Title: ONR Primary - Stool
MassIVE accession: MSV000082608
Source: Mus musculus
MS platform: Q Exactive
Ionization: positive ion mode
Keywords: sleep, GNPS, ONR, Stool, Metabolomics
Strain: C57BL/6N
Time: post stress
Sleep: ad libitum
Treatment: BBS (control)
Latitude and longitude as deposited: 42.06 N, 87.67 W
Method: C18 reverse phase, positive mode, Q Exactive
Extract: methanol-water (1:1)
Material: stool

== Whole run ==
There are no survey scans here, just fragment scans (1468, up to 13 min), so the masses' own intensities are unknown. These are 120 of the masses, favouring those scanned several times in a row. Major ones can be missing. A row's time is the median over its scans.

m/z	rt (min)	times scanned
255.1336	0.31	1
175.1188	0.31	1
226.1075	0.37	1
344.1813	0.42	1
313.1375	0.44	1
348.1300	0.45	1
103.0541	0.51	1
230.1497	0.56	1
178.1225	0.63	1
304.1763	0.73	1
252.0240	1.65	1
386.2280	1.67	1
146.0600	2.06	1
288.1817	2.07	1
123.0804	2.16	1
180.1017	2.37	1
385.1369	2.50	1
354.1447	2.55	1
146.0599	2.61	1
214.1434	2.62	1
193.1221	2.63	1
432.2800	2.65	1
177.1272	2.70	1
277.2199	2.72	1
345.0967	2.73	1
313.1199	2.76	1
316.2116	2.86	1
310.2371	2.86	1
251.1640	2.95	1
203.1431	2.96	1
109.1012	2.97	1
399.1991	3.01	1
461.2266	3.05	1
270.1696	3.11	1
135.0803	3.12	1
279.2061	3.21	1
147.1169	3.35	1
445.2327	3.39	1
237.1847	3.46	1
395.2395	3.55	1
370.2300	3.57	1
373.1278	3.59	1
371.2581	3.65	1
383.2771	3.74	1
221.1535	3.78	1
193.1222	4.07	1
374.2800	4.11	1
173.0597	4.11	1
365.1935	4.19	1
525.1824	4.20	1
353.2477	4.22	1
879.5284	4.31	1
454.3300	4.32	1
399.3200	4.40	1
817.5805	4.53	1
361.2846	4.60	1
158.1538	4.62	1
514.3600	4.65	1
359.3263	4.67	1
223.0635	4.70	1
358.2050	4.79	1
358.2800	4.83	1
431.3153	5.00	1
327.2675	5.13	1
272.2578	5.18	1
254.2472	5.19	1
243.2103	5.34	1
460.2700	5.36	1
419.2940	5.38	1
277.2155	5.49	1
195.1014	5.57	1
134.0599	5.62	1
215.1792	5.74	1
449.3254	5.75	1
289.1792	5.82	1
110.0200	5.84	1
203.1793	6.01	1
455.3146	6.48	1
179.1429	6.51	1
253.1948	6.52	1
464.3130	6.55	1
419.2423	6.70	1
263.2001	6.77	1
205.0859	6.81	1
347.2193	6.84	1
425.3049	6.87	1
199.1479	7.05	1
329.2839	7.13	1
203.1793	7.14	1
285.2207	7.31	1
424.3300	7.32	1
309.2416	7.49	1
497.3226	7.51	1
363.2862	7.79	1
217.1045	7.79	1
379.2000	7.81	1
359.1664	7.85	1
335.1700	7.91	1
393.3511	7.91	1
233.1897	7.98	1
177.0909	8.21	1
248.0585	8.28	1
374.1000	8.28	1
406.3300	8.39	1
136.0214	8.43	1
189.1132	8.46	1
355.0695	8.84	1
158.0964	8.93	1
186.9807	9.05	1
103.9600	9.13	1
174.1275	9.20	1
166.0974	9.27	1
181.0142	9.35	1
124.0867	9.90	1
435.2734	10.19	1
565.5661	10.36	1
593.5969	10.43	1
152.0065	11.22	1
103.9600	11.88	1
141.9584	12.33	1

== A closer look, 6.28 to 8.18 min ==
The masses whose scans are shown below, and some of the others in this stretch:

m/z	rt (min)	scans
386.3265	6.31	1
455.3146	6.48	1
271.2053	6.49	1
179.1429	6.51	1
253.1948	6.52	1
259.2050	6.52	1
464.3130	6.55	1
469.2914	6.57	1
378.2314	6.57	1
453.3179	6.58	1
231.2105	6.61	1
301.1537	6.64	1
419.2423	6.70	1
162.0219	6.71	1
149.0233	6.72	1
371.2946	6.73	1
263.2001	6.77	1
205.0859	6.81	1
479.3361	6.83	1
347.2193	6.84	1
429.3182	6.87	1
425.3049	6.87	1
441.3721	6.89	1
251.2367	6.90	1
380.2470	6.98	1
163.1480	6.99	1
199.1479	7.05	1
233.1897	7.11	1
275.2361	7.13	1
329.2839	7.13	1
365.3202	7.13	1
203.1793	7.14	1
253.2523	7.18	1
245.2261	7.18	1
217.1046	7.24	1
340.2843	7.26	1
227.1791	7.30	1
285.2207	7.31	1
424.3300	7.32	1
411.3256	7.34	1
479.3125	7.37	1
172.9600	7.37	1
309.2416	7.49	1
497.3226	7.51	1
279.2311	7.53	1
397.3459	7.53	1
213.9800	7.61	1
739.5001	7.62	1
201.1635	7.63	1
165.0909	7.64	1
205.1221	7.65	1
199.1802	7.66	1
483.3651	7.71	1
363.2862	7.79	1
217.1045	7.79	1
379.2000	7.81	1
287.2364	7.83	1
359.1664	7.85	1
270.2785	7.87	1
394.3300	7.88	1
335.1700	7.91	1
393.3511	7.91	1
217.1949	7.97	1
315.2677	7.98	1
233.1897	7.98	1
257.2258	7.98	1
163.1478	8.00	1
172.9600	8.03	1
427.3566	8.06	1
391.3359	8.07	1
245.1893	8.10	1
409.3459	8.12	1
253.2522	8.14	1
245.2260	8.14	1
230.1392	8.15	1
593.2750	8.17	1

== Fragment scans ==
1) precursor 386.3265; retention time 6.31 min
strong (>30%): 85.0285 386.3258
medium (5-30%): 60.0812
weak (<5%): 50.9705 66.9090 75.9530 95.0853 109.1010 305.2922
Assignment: The ion is C22H44NO4+. Class: Fatty Acyls.
Assigned peaks: 60.0812 C3H10N+; 85.0285 C4H5O2+; 95.0853 C7H11+; 386.3258 precursor

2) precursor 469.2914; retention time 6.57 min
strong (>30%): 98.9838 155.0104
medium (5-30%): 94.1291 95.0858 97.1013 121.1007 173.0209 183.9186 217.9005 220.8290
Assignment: Ion C27H42NaO5+, likely [M+Na]+ of C27H42O5; structure open. This ion alone may not settle the call.
Assigned peaks: 95.0858 C7H11+; 97.1013 C7H13+; 121.1007 C9H13+; 173.0209 C8H6NaO3+

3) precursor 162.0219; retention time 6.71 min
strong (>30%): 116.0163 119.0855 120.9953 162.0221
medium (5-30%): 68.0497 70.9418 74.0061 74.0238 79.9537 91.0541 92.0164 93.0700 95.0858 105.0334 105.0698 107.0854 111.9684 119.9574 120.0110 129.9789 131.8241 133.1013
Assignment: The ion is C5H8NO3S+. Class: Carboxylic acids and derivatives.
Assigned peaks: 68.0497 C4H6N+; 74.0061 C2H4NS+; 74.0238 C2H4NO2+; 92.0164 C2H6NOS+; 116.0163 C4H6NOS+; 120.0110 C3H6NO2S+; 120.9953 C3H5O3S+; 162.0221 precursor

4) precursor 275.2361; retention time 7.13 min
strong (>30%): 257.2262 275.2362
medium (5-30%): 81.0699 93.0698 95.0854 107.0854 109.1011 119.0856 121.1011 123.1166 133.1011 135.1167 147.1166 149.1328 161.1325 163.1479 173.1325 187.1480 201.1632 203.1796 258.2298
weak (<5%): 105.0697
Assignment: The ion is C19H31O+.
Assigned peaks: 81.0699 C6H9+; 93.0698 C7H9+; 95.0854 C7H11+; 105.0697 C8H9+; 107.0854 C8H11+; 109.1011 C8H13+; 119.0856 C9H11+; 121.1011 C9H13+; 123.1166 C9H15+; 133.1011 C10H13+; 135.1167 C10H15+; 147.1166 C11H15+; 149.1328 C11H17+; 161.1325 C12H17+; 163.1479 C12H19+; 173.1325 C13H17+; 187.1480 C14H19+; 201.1632 C15H21+; 203.1796 C15H23+; 257.2262 C19H29+; 275.2362 precursor

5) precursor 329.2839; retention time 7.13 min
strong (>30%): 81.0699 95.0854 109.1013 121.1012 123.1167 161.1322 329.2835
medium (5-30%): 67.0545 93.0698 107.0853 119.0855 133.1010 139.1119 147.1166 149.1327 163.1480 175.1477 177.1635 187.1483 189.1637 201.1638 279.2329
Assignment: The ion is C23H37O+.
Assigned peaks: 67.0545 C5H7+; 81.0699 C6H9+; 93.0698 C7H9+; 95.0854 C7H11+; 107.0853 C8H11+; 109.1013 C8H13+; 119.0855 C9H11+; 121.1012 C9H13+; 123.1167 C9H15+; 133.1010 C10H13+; 139.1119 C9H15O+; 147.1166 C11H15+; 149.1327 C11H17+; 161.1322 C12H17+; 163.1480 C12H19+; 175.1477 C13H19+; 177.1635 C13H21+; 187.1483 C14H19+; 189.1637 C14H21+; 201.1638 C15H21+; 329.2835 precursor

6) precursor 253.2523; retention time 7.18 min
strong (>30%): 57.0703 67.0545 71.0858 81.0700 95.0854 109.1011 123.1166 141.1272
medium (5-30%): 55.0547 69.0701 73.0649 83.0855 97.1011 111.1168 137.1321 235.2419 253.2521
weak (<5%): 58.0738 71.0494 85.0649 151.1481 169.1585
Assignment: The ion is C17H33O+. Class: Fatty Acyls.
Assigned peaks: 55.0547 C4H7+; 57.0703 C4H9+; 67.0545 C5H7+; 69.0701 C5H9+; 71.0858 C5H11+; 73.0649 C4H9O+; 81.0700 C6H9+; 83.0855 C6H11+; 95.0854 C7H11+; 97.1011 C7H13+; 109.1011 C8H13+; 111.1168 C8H15+; 123.1166 C9H15+; 137.1321 C10H17+; 141.1272 C9H17O+; 169.1585 C11H21O+; 235.2419 C17H31+; 253.2521 precursor

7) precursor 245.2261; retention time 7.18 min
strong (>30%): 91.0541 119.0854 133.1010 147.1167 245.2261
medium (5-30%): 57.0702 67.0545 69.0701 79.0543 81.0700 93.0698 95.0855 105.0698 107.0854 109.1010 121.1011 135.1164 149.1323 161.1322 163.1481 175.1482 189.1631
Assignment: The ion is C18H29+.
Assigned peaks: 57.0702 C4H9+; 67.0545 C5H7+; 69.0701 C5H9+; 79.0543 C6H7+; 81.0700 C6H9+; 91.0541 C7H7+; 93.0698 C7H9+; 95.0855 C7H11+; 105.0698 C8H9+; 107.0854 C8H11+; 109.1010 C8H13+; 119.0854 C9H11+; 121.1011 C9H13+; 133.1010 C10H13+; 135.1164 C10H15+; 147.1167 C11H15+; 149.1323 C11H17+; 161.1322 C12H17+; 163.1481 C12H19+; 175.1482 C13H19+; 189.1631 C14H21+; 245.2261 precursor

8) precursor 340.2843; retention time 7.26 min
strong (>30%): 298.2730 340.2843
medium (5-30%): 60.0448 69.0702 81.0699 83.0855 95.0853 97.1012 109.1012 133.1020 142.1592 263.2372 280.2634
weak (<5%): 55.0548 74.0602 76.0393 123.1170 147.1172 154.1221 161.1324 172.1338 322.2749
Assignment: Ion C20H38NO3+, likely [M+H]+ of C20H37NO3; structure open. Class: Fatty Acyls.
Assigned peaks: 55.0548 C4H7+; 60.0448 C2H6NO+; 69.0702 C5H9+; 74.0602 C3H8NO+; 76.0393 C2H6NO2+; 81.0699 C6H9+; 83.0855 C6H11+; 95.0853 C7H11+; 97.1012 C7H13+; 109.1012 C8H13+; 123.1170 C9H15+; 133.1020 C10H13+; 142.1592 C9H20N+; 147.1172 C11H15+; 154.1221 C9H16NO+; 161.1324 C12H17+; 172.1338 C9H18NO2+; 263.2372 C18H31O+; 280.2634 C18H34NO+; 298.2730 C18H36NO2+; 322.2749 C20H36NO2+; 340.2843 precursor

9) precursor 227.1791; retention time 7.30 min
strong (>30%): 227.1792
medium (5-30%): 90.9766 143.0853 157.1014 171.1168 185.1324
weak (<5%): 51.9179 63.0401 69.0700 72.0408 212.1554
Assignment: The ion is C17H23+.
Assigned peaks: 69.0700 C5H9+; 143.0853 C11H11+; 157.1014 C12H13+; 171.1168 C13H15+; 185.1324 C14H17+; 212.1554 C16H20+•; 227.1792 precursor

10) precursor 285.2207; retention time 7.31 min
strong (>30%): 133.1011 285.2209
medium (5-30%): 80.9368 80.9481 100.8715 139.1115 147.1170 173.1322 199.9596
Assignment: Ion C20H29O+, likely [M+H]+ of C20H28O; structure open. Class: Prenol lipids.
Possible structures for C20H28O [M+H]+ (probability): 0.46 3,4-didehydro retinol, CC(C=CC1=C(C)C=CCC1(C)C)=CC=CC(C)=CCO; 0.09 COC1=CC2=CCC3C4CCC=C4CCC3C2(C)CC1C; 0.45 none of these
Assigned peaks: 133.1011 C10H13+; 139.1115 C9H15O+; 147.1170 C11H15+; 173.1322 C13H17+; 285.2209 precursor

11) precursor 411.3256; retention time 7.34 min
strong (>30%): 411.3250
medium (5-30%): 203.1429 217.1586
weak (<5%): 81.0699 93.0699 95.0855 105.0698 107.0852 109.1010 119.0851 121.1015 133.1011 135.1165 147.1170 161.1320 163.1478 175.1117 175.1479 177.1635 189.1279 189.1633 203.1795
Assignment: The ion is C28H43O2+.
Assigned peaks: 81.0699 C6H9+; 93.0699 C7H9+; 95.0855 C7H11+; 105.0698 C8H9+; 107.0852 C8H11+; 109.1010 C8H13+; 119.0851 C9H11+; 121.1015 C9H13+; 133.1011 C10H13+; 135.1165 C10H15+; 147.1170 C11H15+; 161.1320 C12H17+; 163.1478 C12H19+; 175.1117 C12H15O+; 175.1479 C13H19+; 177.1635 C13H21+; 189.1279 C13H17O+; 189.1633 C14H21+; 203.1429 C14H19O+; 203.1795 C15H23+; 217.1586 C15H21O+; 411.3250 precursor

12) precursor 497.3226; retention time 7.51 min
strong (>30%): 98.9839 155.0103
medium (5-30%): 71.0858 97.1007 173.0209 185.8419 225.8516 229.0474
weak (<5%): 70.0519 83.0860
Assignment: [M+H]+ of LPG O-18:1, C24H49O8P.
Assigned peaks: 71.0858 C5H11+; 83.0860 C6H11+; 97.1007 C7H13+; 98.9839 H4O4P+; 155.0103 C3H8O5P+; 173.0209 C3H10O6P+; 229.0474 C6H14O7P+

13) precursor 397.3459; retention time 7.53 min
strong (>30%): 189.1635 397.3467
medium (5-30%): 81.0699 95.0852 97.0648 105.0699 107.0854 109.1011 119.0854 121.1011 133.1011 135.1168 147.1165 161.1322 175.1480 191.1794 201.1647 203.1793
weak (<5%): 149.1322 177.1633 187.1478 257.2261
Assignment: The ion is C28H45O+.
Assigned peaks: 81.0699 C6H9+; 95.0852 C7H11+; 97.0648 C6H9O+; 105.0699 C8H9+; 107.0854 C8H11+; 109.1011 C8H13+; 119.0854 C9H11+; 121.1011 C9H13+; 133.1011 C10H13+; 135.1168 C10H15+; 147.1165 C11H15+; 149.1322 C11H17+; 161.1322 C12H17+; 175.1480 C13H19+; 177.1633 C13H21+; 189.1635 C14H21+; 191.1794 C14H23+; 203.1793 C15H23+; 397.3467 precursor

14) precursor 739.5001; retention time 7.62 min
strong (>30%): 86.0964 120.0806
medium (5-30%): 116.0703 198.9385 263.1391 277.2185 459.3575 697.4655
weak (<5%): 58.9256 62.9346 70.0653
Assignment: Ion C42H67N4O7+, likely [M+H]+ of C42H66N4O7; structure open. Class: Carboxylic acids and derivatives.
Possible structures for C42H66N4O7 [M+H]+ (probability): 0.18 CCCCCC=CCC=CCCCCCCCC(=O)NC(C(=O)NC(C(=O)NC(Cc1ccccc1)C(=O)N1CCCC1C(=O)O)C(C)CC)C(C)O (in silico); 0.82 none of these
Assigned peaks: 70.0653 C4H8N+; 86.0964 C5H12N+; 116.0703 C5H10NO2+; 120.0806 C8H10N+; 263.1391 C14H19N2O3+; 459.3575 C28H47N2O3+

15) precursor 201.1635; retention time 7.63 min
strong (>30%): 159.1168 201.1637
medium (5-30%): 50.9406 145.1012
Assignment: The ion is C15H21+.
Assigned peaks: 145.1012 C11H13+; 159.1168 C12H15+; 201.1637 precursor

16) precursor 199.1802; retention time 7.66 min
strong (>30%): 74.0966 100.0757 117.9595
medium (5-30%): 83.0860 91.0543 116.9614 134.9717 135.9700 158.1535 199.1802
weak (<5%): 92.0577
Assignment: Ion C11H23N2O+, likely [M+H]+ of C11H22N2O; structure open. Class: Organic carbonic acids and derivatives.
Possible structures for C11H22N2O [M+H]+ (probability): 0.38 3-cyclohexyl-1,1-diethylurea, CCN(CC)C(=O)NC1CCCCC1; 0.62 none of these
Assigned peaks: 74.0966 C4H12N+; 83.0860 C6H11+; 91.0543 C7H7+; 100.0757 C5H10NO+; 158.1535 C9H20NO+; 199.1802 precursor

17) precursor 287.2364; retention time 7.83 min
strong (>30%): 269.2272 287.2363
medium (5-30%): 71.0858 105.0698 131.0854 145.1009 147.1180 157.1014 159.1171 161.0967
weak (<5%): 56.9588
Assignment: The ion is C20H31O+. Class: Fatty Acyls.
Assigned peaks: 71.0858 C5H11+; 105.0698 C8H9+; 131.0854 C10H11+; 145.1009 C11H13+; 157.1014 C12H13+; 159.1171 C12H15+; 161.0967 C11H13O+; 269.2272 C20H29+; 287.2363 precursor

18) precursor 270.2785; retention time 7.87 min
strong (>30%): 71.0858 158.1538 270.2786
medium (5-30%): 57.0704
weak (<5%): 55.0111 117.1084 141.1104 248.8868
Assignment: Ion C17H36NO+, likely [M+H]+ of C17H35NO; structure open.
Possible structures for C17H35NO [M+H]+ (probability): 0.28 N,N-bis(2-ethylhexyl)formamide, CCCCC(CC)CN(C=O)CC(CC)CCCC; 0.06 N,N-dioctylformamide, CCCCCCCCN(C=O)CCCCCCCC; 0.04 N-octylnonanamide, CCCCCCCCNC(=O)CCCCCCCC; 0.62 none of these
Assigned peaks: 57.0704 C4H9+; 71.0858 C5H11+; 158.1538 C9H20NO+; 270.2786 precursor

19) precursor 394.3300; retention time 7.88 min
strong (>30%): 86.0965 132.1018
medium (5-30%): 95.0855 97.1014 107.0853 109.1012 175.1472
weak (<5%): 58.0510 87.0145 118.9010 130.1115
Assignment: [M+H]+ of FA 18:2 amide of leucine, C24H43NO3; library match, given at the level the spectrum supports.
Assigned peaks: 86.0965 C5H12N+; 95.0855 C7H11+; 97.1014 C7H13+; 107.0853 C8H11+; 109.1012 C8H13+; 132.1018 C6H14NO2+; 175.1472 C13H19+

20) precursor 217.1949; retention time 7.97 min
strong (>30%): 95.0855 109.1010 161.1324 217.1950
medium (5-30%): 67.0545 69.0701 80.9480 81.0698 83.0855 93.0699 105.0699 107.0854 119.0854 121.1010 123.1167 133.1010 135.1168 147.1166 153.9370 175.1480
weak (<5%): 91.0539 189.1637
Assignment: The ion is C16H25+.
Assigned peaks: 67.0545 C5H7+; 69.0701 C5H9+; 81.0698 C6H9+; 83.0855 C6H11+; 91.0539 C7H7+; 93.0699 C7H9+; 95.0855 C7H11+; 105.0699 C8H9+; 107.0854 C8H11+; 109.1010 C8H13+; 119.0854 C9H11+; 121.1010 C9H13+; 123.1167 C9H15+; 133.1010 C10H13+; 135.1168 C10H15+; 147.1166 C11H15+; 161.1324 C12H17+; 175.1480 C13H19+; 189.1637 C14H21+; 217.1950 precursor

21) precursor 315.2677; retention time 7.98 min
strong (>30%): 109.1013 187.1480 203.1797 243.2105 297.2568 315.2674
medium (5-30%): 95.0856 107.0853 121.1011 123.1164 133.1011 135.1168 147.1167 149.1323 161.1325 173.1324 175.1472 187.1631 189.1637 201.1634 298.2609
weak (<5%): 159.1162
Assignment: The ion is C22H35O+. Class: Steroids and steroid derivatives.
Assigned peaks: 95.0856 C7H11+; 107.0853 C8H11+; 109.1013 C8H13+; 121.1011 C9H13+; 123.1164 C9H15+; 133.1011 C10H13+; 135.1168 C10H15+; 147.1167 C11H15+; 149.1323 C11H17+; 159.1162 C12H15+; 161.1325 C12H17+; 173.1324 C13H17+; 175.1472 C13H19+; 187.1480 C14H19+; 189.1637 C14H21+; 201.1634 C15H21+; 203.1797 C15H23+; 243.2105 C18H27+; 297.2568 C22H33+; 315.2674 precursor

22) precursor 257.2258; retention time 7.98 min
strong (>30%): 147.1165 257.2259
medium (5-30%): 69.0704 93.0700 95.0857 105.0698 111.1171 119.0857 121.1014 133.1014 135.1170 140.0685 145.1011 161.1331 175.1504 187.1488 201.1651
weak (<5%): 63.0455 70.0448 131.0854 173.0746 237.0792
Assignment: The ion is C19H29+.
Assigned peaks: 69.0704 C5H9+; 93.0700 C7H9+; 95.0857 C7H11+; 105.0698 C8H9+; 111.1171 C8H15+; 119.0857 C9H11+; 121.1014 C9H13+; 131.0854 C10H11+; 133.1014 C10H13+; 135.1170 C10H15+; 145.1011 C11H13+; 147.1165 C11H15+; 161.1331 C12H17+; 187.1488 C14H19+; 257.2259 precursor

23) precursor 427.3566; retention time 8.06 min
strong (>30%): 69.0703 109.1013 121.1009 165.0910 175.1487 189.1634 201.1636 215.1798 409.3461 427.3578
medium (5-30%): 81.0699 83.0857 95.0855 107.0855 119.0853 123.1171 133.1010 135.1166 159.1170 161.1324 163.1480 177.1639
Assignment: The ion is C29H47O2+.
Assigned peaks: 69.0703 C5H9+; 81.0699 C6H9+; 83.0857 C6H11+; 95.0855 C7H11+; 107.0855 C8H11+; 109.1013 C8H13+; 119.0853 C9H11+; 121.1009 C9H13+; 123.1171 C9H15+; 133.1010 C10H13+; 135.1166 C10H15+; 159.1170 C12H15+; 161.1324 C12H17+; 163.1480 C12H19+; 165.0910 C10H13O2+; 175.1487 C13H19+; 177.1639 C13H21+; 189.1634 C14H21+; 201.1636 C15H21+; 215.1798 C16H23+; 409.3461 C29H45O+; 427.3578 precursor

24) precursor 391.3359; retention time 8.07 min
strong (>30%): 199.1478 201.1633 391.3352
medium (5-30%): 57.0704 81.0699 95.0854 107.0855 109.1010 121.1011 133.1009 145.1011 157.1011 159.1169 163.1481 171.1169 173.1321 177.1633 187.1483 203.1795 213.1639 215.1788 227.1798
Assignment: The ion is C29H43+. This ion alone may not settle the call.
Assigned peaks: 57.0704 C4H9+; 81.0699 C6H9+; 95.0854 C7H11+; 107.0855 C8H11+; 109.1010 C8H13+; 121.1011 C9H13+; 133.1009 C10H13+; 145.1011 C11H13+; 157.1011 C12H13+; 159.1169 C12H15+; 163.1481 C12H19+; 171.1169 C13H15+; 173.1321 C13H17+; 177.1633 C13H21+; 187.1483 C14H19+; 199.1478 C15H19+; 201.1633 C15H21+; 203.1795 C15H23+; 213.1639 C16H21+; 215.1788 C16H23+; 227.1798 C17H23+; 391.3352 precursor

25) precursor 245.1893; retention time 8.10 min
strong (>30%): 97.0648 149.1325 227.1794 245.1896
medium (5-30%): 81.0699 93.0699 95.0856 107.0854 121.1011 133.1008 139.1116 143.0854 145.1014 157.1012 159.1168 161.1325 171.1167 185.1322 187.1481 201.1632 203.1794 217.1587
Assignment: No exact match. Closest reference: Dehydroepiandrosterone, CC12CCC3C(CC=C4CC(O)CCC43C)C1CCC2=O ([M+H-H2O]+ 271.2056), shifted by -26.0157 (-C2H2). (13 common, 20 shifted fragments) That gives C17H25O+. The scaffold is a hypothesis.
Assigned peaks: 81.0699 C6H9+; 93.0699 C7H9+; 95.0856 C7H11+; 97.0648 C6H9O+; 107.0854 C8H11+; 121.1011 C9H13+; 133.1008 C10H13+; 143.0854 C11H11+; 145.1014 C11H13+; 149.1325 C11H17+; 157.1012 C12H13+; 159.1168 C12H15+; 161.1325 C12H17+; 171.1167 C13H15+; 185.1322 C14H17+; 187.1481 C14H19+; 201.1632 C15H21+; 203.1794 C15H23+; 227.1794 C17H23+; 245.1896 precursor

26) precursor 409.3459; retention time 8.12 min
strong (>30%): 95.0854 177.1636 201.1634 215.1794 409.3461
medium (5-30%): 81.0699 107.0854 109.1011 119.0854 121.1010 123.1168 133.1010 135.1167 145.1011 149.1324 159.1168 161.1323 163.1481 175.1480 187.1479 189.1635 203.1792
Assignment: The ion is C29H45O+.
Assigned peaks: 81.0699 C6H9+; 95.0854 C7H11+; 107.0854 C8H11+; 109.1011 C8H13+; 119.0854 C9H11+; 121.1010 C9H13+; 123.1168 C9H15+; 133.1010 C10H13+; 135.1167 C10H15+; 145.1011 C11H13+; 149.1324 C11H17+; 159.1168 C12H15+; 161.1323 C12H17+; 163.1481 C12H19+; 175.1480 C13H19+; 177.1636 C13H21+; 187.1479 C14H19+; 189.1635 C14H21+; 201.1634 C15H21+; 203.1792 C15H23+; 215.1794 C16H23+; 409.3461 precursor

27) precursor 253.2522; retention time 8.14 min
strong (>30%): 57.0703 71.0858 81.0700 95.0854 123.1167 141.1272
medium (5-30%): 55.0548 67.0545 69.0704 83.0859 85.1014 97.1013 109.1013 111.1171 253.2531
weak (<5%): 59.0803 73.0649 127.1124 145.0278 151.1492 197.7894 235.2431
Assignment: The ion is C17H33O+. Class: Fatty Acyls.
Assigned peaks: 55.0548 C4H7+; 57.0703 C4H9+; 67.0545 C5H7+; 69.0704 C5H9+; 71.0858 C5H11+; 81.0700 C6H9+; 83.0859 C6H11+; 85.1014 C6H13+; 95.0854 C7H11+; 97.1013 C7H13+; 109.1013 C8H13+; 111.1171 C8H15+; 123.1167 C9H15+; 141.1272 C9H17O+; 253.2531 precursor

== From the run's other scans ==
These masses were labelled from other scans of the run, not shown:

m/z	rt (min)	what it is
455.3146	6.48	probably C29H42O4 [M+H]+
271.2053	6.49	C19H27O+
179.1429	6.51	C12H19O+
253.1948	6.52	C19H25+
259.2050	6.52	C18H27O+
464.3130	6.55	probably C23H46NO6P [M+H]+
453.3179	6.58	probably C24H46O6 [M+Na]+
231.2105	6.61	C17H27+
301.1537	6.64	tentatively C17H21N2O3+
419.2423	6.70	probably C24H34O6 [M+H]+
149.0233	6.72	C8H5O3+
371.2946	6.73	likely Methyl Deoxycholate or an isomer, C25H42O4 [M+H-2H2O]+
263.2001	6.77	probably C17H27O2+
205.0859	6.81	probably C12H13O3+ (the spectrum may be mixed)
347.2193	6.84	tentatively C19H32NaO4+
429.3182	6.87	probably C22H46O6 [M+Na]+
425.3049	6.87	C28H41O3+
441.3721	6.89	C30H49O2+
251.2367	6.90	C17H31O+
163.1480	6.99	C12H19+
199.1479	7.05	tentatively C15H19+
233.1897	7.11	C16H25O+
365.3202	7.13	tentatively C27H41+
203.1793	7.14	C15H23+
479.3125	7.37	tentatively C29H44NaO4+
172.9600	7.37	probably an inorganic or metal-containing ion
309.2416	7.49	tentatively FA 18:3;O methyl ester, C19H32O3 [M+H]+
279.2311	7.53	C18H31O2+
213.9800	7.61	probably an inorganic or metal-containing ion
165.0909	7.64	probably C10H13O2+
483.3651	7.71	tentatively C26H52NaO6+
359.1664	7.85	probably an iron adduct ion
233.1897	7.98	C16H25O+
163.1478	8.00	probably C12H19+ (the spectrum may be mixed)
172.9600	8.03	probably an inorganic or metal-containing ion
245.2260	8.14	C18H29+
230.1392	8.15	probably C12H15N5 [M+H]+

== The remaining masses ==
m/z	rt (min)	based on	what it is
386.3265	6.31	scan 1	C22H44NO4+
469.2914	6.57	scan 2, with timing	probably C27H42O5 [M+Na]+, though it may just be [M+K]+ of the molecule that gives 453.3179 (C24H46O6)
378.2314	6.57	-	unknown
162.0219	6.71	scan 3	C5H8NO3S+
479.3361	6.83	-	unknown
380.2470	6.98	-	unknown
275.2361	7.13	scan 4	C19H31O+
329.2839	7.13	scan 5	C23H37O+
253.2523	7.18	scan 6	C17H33O+
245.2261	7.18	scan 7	C18H29+
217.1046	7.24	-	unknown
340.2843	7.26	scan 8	probably C20H37NO3 [M+H]+
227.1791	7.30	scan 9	C17H23+
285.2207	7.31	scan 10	probably C20H28O [M+H]+
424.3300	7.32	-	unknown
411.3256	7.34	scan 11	C28H43O2+
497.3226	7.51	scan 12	LPG O-18:1, C24H49O8P [M+H]+
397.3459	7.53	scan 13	C28H45O+
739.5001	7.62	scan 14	probably C42H66N4O7 [M+H]+
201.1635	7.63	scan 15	C15H21+
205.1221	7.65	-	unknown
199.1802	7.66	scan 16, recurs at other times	probably C11H22N2O [M+H]+ (perhaps background, or a peak's tail)
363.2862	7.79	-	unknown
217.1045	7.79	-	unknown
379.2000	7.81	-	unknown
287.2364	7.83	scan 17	C20H31O+
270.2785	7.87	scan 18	probably C17H35NO [M+H]+
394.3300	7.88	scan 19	putatively FA 18:2 amide of leucine, C24H43NO3 [M+H]+
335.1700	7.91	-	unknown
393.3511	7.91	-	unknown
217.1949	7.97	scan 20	C16H25+
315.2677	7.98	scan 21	C22H35O+
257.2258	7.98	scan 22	C19H29+
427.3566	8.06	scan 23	C29H47O2+
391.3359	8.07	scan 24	probably C29H43+
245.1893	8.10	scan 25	C17H25O+
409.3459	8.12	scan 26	C29H45O+
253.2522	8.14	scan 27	C17H33O+
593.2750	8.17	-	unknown